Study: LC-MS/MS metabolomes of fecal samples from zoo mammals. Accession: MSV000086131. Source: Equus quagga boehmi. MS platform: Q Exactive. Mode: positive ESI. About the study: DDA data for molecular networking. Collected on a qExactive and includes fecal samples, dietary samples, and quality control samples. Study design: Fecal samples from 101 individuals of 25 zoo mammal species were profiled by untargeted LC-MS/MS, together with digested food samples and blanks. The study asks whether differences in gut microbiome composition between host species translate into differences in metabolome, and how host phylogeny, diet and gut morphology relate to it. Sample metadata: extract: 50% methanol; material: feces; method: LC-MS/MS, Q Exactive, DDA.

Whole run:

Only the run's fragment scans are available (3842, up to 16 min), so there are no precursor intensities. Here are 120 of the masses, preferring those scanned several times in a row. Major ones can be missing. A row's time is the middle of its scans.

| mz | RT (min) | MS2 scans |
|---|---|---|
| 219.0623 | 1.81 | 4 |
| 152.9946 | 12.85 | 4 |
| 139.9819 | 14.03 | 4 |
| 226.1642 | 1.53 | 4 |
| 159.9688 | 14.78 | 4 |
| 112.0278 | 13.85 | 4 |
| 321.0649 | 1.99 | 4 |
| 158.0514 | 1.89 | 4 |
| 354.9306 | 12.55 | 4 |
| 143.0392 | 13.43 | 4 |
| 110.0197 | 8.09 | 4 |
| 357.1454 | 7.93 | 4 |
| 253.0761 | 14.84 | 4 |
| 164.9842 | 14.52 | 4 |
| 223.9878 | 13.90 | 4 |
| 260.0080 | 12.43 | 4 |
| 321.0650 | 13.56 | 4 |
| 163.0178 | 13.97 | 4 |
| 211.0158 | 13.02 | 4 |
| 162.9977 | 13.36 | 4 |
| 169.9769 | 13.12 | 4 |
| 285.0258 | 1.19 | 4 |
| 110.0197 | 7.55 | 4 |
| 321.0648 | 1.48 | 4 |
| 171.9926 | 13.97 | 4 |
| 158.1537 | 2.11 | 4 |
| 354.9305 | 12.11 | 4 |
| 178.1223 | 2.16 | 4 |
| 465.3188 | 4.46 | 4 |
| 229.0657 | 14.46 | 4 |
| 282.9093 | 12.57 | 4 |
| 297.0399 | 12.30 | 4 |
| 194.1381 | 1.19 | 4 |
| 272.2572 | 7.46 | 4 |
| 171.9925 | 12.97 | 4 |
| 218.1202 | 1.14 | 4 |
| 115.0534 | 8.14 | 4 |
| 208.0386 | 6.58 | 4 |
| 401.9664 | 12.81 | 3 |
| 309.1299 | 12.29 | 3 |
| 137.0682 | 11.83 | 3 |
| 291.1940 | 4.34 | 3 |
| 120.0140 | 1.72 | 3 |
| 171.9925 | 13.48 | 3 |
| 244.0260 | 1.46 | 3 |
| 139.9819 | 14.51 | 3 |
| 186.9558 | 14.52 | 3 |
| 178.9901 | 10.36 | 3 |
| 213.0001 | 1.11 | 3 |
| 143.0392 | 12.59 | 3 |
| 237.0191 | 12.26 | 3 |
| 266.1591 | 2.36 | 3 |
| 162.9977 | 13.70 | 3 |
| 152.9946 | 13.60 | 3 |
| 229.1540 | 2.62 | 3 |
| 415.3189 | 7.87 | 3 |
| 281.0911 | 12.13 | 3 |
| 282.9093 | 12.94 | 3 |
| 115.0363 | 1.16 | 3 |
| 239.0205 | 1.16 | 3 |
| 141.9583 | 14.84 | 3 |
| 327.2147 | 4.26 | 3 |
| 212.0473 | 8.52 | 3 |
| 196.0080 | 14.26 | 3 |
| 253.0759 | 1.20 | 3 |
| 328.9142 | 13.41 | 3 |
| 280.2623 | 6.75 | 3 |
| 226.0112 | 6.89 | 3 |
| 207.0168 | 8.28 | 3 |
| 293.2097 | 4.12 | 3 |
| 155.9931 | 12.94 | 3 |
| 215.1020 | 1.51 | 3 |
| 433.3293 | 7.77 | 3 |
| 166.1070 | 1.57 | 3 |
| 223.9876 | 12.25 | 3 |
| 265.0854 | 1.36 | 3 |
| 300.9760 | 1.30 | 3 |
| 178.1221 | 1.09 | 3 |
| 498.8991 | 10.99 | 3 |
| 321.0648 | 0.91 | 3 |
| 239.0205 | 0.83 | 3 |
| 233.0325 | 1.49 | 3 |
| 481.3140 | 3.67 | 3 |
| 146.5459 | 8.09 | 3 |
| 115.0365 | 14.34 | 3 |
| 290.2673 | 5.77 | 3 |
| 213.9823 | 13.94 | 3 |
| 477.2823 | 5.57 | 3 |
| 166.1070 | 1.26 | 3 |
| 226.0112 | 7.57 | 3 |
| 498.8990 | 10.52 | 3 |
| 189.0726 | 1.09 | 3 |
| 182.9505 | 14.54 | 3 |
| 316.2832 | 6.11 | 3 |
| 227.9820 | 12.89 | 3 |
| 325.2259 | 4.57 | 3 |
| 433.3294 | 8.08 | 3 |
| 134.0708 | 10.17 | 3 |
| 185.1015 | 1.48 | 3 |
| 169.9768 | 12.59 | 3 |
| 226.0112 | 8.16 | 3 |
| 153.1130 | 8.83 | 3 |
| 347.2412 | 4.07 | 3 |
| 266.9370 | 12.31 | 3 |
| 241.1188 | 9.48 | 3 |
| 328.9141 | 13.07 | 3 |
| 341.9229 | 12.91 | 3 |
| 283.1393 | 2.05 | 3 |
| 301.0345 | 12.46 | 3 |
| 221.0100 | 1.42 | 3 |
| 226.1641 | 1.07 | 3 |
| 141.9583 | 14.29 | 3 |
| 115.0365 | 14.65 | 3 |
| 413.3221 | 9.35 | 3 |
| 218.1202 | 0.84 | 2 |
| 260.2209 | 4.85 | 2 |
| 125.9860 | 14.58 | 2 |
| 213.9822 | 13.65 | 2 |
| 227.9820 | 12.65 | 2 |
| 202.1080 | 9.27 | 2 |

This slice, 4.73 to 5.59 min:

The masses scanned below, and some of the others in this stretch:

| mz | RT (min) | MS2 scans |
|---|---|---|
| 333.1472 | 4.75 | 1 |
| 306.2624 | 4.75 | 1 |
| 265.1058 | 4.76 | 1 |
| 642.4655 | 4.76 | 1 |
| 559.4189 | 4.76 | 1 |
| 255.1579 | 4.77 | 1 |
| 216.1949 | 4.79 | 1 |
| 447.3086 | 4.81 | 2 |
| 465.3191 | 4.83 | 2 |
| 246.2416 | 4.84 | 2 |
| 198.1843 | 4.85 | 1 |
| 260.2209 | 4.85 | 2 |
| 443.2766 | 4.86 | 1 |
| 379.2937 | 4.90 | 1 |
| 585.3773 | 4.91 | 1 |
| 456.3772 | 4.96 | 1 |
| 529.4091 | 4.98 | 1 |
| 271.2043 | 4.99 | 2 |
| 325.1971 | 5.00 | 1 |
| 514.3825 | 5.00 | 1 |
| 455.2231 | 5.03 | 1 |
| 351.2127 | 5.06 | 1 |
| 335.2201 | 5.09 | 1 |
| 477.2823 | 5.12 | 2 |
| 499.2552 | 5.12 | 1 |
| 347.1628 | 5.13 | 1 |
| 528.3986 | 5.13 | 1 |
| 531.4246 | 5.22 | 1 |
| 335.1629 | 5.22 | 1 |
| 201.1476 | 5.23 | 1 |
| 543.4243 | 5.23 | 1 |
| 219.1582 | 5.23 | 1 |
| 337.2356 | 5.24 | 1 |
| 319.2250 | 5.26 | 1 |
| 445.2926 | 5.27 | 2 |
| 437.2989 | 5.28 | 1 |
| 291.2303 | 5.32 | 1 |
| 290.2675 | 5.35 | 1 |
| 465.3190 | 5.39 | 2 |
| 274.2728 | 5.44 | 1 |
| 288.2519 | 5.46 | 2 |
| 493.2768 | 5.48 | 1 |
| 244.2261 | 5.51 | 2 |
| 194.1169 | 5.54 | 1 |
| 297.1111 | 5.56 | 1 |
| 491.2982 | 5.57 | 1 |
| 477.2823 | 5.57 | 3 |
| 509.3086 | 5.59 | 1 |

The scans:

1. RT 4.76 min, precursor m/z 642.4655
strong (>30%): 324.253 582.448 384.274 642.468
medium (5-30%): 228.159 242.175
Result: Neutral losses: C2H4O2 to 582.448. Candidate ion formulas, none certain: C34H64N3O8+ 0.25.

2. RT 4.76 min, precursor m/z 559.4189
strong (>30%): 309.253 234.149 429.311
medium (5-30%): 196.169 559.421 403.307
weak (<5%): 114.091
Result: Candidate ion formulas, none certain: C32H55N4O4+ 0.38.

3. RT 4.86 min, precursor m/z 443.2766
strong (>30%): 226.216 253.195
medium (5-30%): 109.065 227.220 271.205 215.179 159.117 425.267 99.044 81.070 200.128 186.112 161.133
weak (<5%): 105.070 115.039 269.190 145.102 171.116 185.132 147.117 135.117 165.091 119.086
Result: Best ion formula, uncertain: C27H39O5+.

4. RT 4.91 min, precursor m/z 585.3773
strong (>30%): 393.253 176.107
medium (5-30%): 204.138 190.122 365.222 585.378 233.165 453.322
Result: Candidate ion formulas, none certain: C36H49N4O3+ 0.24.

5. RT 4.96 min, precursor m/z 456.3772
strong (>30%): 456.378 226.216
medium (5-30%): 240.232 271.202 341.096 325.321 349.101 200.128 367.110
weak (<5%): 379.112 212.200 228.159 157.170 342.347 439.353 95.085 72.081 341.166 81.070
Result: C25H50N3O4+; most likely C25H49N3O4 as [M+H]+. No structure assigned. A better scan would help confirm this. (p = 0.81).
Peaks: 456.378 = C25H50N3O4+ precursor; 439.353 = C25H47N2O4+; 342.347 = C20H44N3O+; 325.321 = C20H41N2O+; 271.202 = C14H27N2O3+; 240.232 = C15H30NO+; 228.159 = C12H22NO3+; 226.216 = C14H28NO+; 212.200 = C13H26NO+; 200.128 = C10H18NO3+; 157.170 = C9H21N2+; 95.085 = C7H11+; 81.070 = C6H9+; 72.081 = C4H10N+
Possible structures for C25H49N3O4 [M+H]+ (probability): CCCCCCCCCCC(=O)NCCCCNCCCCCNC(=O)CCCC(=O)O (in silico) 0.15; none of these 0.85

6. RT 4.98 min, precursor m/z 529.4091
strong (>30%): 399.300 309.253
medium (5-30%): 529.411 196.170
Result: Candidate ion formulas, none certain: C31H53N4O3+ 0.76. Top candidate: [M+H]+ of C31H52N4O3. If C31H53N4O3+: fragments: 399.300 C25H39N2O2+, 309.253 C18H33N2O2+, 196.170 C12H22NO+.

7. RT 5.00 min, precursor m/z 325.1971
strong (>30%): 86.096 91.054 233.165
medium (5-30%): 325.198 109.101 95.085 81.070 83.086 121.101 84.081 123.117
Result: By mass alone: 123.117 C9H15+, 121.101 C9H13+, 109.101 C8H13+, 95.085 C7H11+, 91.054 C7H7+, 86.096 C5H12N+, 84.081 C5H10N+, 83.086 C6H11+, 81.070 C6H9+.

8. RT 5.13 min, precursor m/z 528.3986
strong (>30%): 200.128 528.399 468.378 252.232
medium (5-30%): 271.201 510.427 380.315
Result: C28H54N3O6+; most likely C28H53N3O6 as [M+H]+. No structure assigned. (p = 0.71).
Peaks: 528.399 = C28H54N3O6+ precursor; 468.378 = C26H50N3O4+; 380.315 = C23H42NO3+; 271.201 = C14H27N2O3+; 252.232 = C16H30NO+; 200.128 = C10H18NO3+

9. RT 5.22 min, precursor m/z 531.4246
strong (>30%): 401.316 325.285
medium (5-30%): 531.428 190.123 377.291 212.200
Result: C31H55N4O3+; most likely C31H54N4O3 as [M+H]+. No structure assigned. (p = 0.82).
Peaks: 531.428 = C31H55N4O3+ precursor; 401.316 = C25H41N2O2+; 377.291 = C21H37N4O2+; 325.285 = C19H37N2O2+; 212.200 = C13H26NO+; 190.123 = C12H16NO+

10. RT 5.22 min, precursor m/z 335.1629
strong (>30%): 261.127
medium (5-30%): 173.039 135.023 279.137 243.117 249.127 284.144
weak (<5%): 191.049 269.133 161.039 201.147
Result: Best ion formula, uncertain: C22H23O3+. (p = 0.51).
Peaks: 279.137 = C19H19O2+; 269.133 = C21H17+; 261.127 = C19H17O+; 249.127 = C18H17O+; 243.117 = C19H15+

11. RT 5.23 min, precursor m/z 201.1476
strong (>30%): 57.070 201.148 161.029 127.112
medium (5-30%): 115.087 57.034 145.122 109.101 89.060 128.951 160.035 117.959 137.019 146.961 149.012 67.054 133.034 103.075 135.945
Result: C11H21O3+; most likely C11H22O4 as [M+H-H2O]+. No structure assigned. A better scan would help confirm this. (p = 0.71).
Peaks: 201.148 = C11H21O3+ precursor; 145.122 = C8H17O2+; 127.112 = C8H15O+; 109.101 = C8H13+; 103.075 = C5H11O2+; 67.054 = C5H7+; 57.070 = C4H9+; 57.034 = C3H5O+

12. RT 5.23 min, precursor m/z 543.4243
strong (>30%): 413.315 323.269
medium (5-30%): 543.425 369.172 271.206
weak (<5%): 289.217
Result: Candidate ion formulas, none certain: C32H55N4O3+ 0.19.

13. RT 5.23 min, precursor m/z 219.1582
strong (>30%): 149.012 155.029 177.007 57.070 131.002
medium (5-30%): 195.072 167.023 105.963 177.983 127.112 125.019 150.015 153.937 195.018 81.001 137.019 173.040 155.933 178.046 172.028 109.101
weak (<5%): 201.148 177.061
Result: Ion formula C11H23O4+; adduct and structure open. This ion alone may not settle the call. Much of the strong signal is not assigned to this ion.

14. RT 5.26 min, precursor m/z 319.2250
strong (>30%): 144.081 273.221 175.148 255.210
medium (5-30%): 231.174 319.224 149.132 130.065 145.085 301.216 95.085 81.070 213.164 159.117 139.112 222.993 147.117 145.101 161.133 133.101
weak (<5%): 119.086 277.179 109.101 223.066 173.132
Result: Ion formula C20H31O3+; adduct and structure open. (p = 1.00).
Peaks: 319.224 = C20H31O3+ precursor; 301.216 = C20H29O2+; 277.179 = C17H25O3+; 273.221 = C19H29O+; 255.210 = C19H27+; 231.174 = C16H23O+; 213.164 = C16H21+; 175.148 = C13H19+; 173.132 = C13H17+; 161.133 = C12H17+; 159.117 = C12H15+; 149.132 = C11H17+; 147.117 = C11H15+; 145.101 = C11H13+; 139.112 = C9H15O+; 133.101 = C10H13+; 119.086 = C9H11+; 109.101 = C8H13+; 95.085 = C7H11+; 81.070 = C6H9+

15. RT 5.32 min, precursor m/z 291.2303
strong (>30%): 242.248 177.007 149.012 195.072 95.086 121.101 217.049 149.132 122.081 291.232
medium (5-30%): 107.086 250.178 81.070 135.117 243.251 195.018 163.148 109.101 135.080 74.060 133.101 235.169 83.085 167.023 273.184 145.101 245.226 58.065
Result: Neutral losses: C4H8 to 235.169. By mass alone: 163.148 C12H19+, 149.132 C11H17+, 145.101 C11H13+, 135.117 C10H15+, 135.080 C9H11O+, 133.101 C10H13+, 121.101 C9H13+, 109.101 C8H13+, 107.086 C8H11+, 95.086 C7H11+, 83.085 C6H11+, 81.070 C6H9+, 74.060 C3H8NO+, 58.065 C3H8N+.

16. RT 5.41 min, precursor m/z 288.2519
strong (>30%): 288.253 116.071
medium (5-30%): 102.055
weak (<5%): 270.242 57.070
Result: Likely 2-(dodecylamino)-3-hydroxybutanoic acid, CCCCCCCCCCCCNC(C(=O)O)C(C)O or a close isomer (C16H33NO3, [M+H]+). (p = 0.79).
Peaks: 288.253 = C16H34NO3+ precursor; 270.242 = C16H32NO2+; 116.071 = C5H10NO2+; 102.055 = C4H8NO2+; 57.070 = C4H9+
Possible structures for C16H33NO3 [M+H]+ (probability): 2-(dodecylamino)-3-hydroxybutanoic acid, CCCCCCCCCCCCNC(C(=O)O)C(C)O 0.35; 3-[2-hydroxydodecyl(methyl)amino]propanoic acid, CCCCCCCCCCC(O)CN(C)CCC(=O)O 0.06; none of these 0.59

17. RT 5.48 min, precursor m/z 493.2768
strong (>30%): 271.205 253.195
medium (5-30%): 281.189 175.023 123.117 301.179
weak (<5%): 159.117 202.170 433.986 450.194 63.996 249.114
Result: Ion formula C27H41O8+; adduct and structure open. A better scan would help confirm this. (p = 0.93).
Peaks: 301.179 = C19H25O3+; 281.189 = C20H25O+; 271.205 = C19H27O+; 253.195 = C19H25+; 175.023 = C6H7O6+; 159.117 = C12H15+; 123.117 = C9H15+

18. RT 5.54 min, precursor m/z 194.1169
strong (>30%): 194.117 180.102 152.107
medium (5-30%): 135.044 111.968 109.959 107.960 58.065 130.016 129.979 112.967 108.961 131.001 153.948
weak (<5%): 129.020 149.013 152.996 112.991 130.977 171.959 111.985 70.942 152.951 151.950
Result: C11H16NO2+; most likely C11H15NO2 as [M+H]+. No structure assigned. (p = 0.73).
Peaks: 194.117 = C11H16NO2+ precursor; 180.102 = C10H14NO2+; 152.107 = C9H14NO+; 135.044 = C8H7O2+; 58.065 = C3H8N+

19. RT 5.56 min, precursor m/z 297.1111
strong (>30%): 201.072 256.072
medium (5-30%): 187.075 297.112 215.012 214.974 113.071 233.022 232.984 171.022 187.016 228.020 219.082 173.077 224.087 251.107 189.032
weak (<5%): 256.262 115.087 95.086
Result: Best ion formula, uncertain: C18H17O4+. The call may need more than this one scan.

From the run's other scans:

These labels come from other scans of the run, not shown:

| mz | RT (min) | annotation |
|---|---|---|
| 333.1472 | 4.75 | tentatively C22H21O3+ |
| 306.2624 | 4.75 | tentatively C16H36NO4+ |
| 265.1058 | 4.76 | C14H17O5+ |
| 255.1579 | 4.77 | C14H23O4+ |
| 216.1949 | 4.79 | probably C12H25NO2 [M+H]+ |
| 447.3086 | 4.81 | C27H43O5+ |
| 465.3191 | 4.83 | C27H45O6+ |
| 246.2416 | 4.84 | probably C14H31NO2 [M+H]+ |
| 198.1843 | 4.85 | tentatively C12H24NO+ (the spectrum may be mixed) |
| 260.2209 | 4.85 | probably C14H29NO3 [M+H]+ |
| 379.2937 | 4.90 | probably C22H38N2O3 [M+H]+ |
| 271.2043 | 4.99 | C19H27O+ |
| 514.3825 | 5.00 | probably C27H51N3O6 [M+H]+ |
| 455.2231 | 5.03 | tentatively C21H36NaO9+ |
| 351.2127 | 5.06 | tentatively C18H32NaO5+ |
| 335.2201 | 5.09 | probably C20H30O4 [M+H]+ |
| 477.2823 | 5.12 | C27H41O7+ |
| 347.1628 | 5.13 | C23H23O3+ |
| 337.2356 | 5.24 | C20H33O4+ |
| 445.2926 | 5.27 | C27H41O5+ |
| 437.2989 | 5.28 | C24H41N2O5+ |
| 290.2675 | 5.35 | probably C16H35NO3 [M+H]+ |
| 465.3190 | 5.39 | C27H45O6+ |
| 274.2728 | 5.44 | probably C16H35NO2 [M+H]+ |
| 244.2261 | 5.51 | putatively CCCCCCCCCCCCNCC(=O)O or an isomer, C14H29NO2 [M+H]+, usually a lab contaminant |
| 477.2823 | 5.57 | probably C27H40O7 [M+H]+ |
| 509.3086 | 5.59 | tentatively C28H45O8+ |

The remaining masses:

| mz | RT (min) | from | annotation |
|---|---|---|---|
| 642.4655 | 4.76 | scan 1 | unassigned |
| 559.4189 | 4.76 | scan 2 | unassigned |
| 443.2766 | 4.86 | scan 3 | tentatively C27H39O5+ |
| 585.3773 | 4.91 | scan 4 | unassigned |
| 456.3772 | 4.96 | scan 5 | probably C25H49N3O4 [M+H]+ |
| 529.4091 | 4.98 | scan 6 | unassigned |
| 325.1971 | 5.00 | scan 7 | unassigned |
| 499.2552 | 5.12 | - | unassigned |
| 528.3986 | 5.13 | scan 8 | probably C28H53N3O6 [M+H]+ |
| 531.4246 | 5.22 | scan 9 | probably C31H54N4O3 [M+H]+ |
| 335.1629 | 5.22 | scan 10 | tentatively C22H23O3+ |
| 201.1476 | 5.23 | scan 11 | probably C11H22O4 [M+H-H2O]+ |
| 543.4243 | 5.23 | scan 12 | unassigned |
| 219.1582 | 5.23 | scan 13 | probably C11H23O4+ (the spectrum may be mixed) |
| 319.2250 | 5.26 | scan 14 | C20H31O3+ |
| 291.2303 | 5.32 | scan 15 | unassigned |
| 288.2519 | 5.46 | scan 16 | likely 2-(dodecylamino)-3-hydroxybutanoic acid or an isomer, C16H33NO3 [M+H]+ |
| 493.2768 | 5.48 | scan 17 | probably C27H41O8+ |
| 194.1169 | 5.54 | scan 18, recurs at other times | probably C11H15NO2 [M+H]+ (perhaps background, or a peak's tail) |
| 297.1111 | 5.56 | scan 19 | tentatively C18H17O4+ |
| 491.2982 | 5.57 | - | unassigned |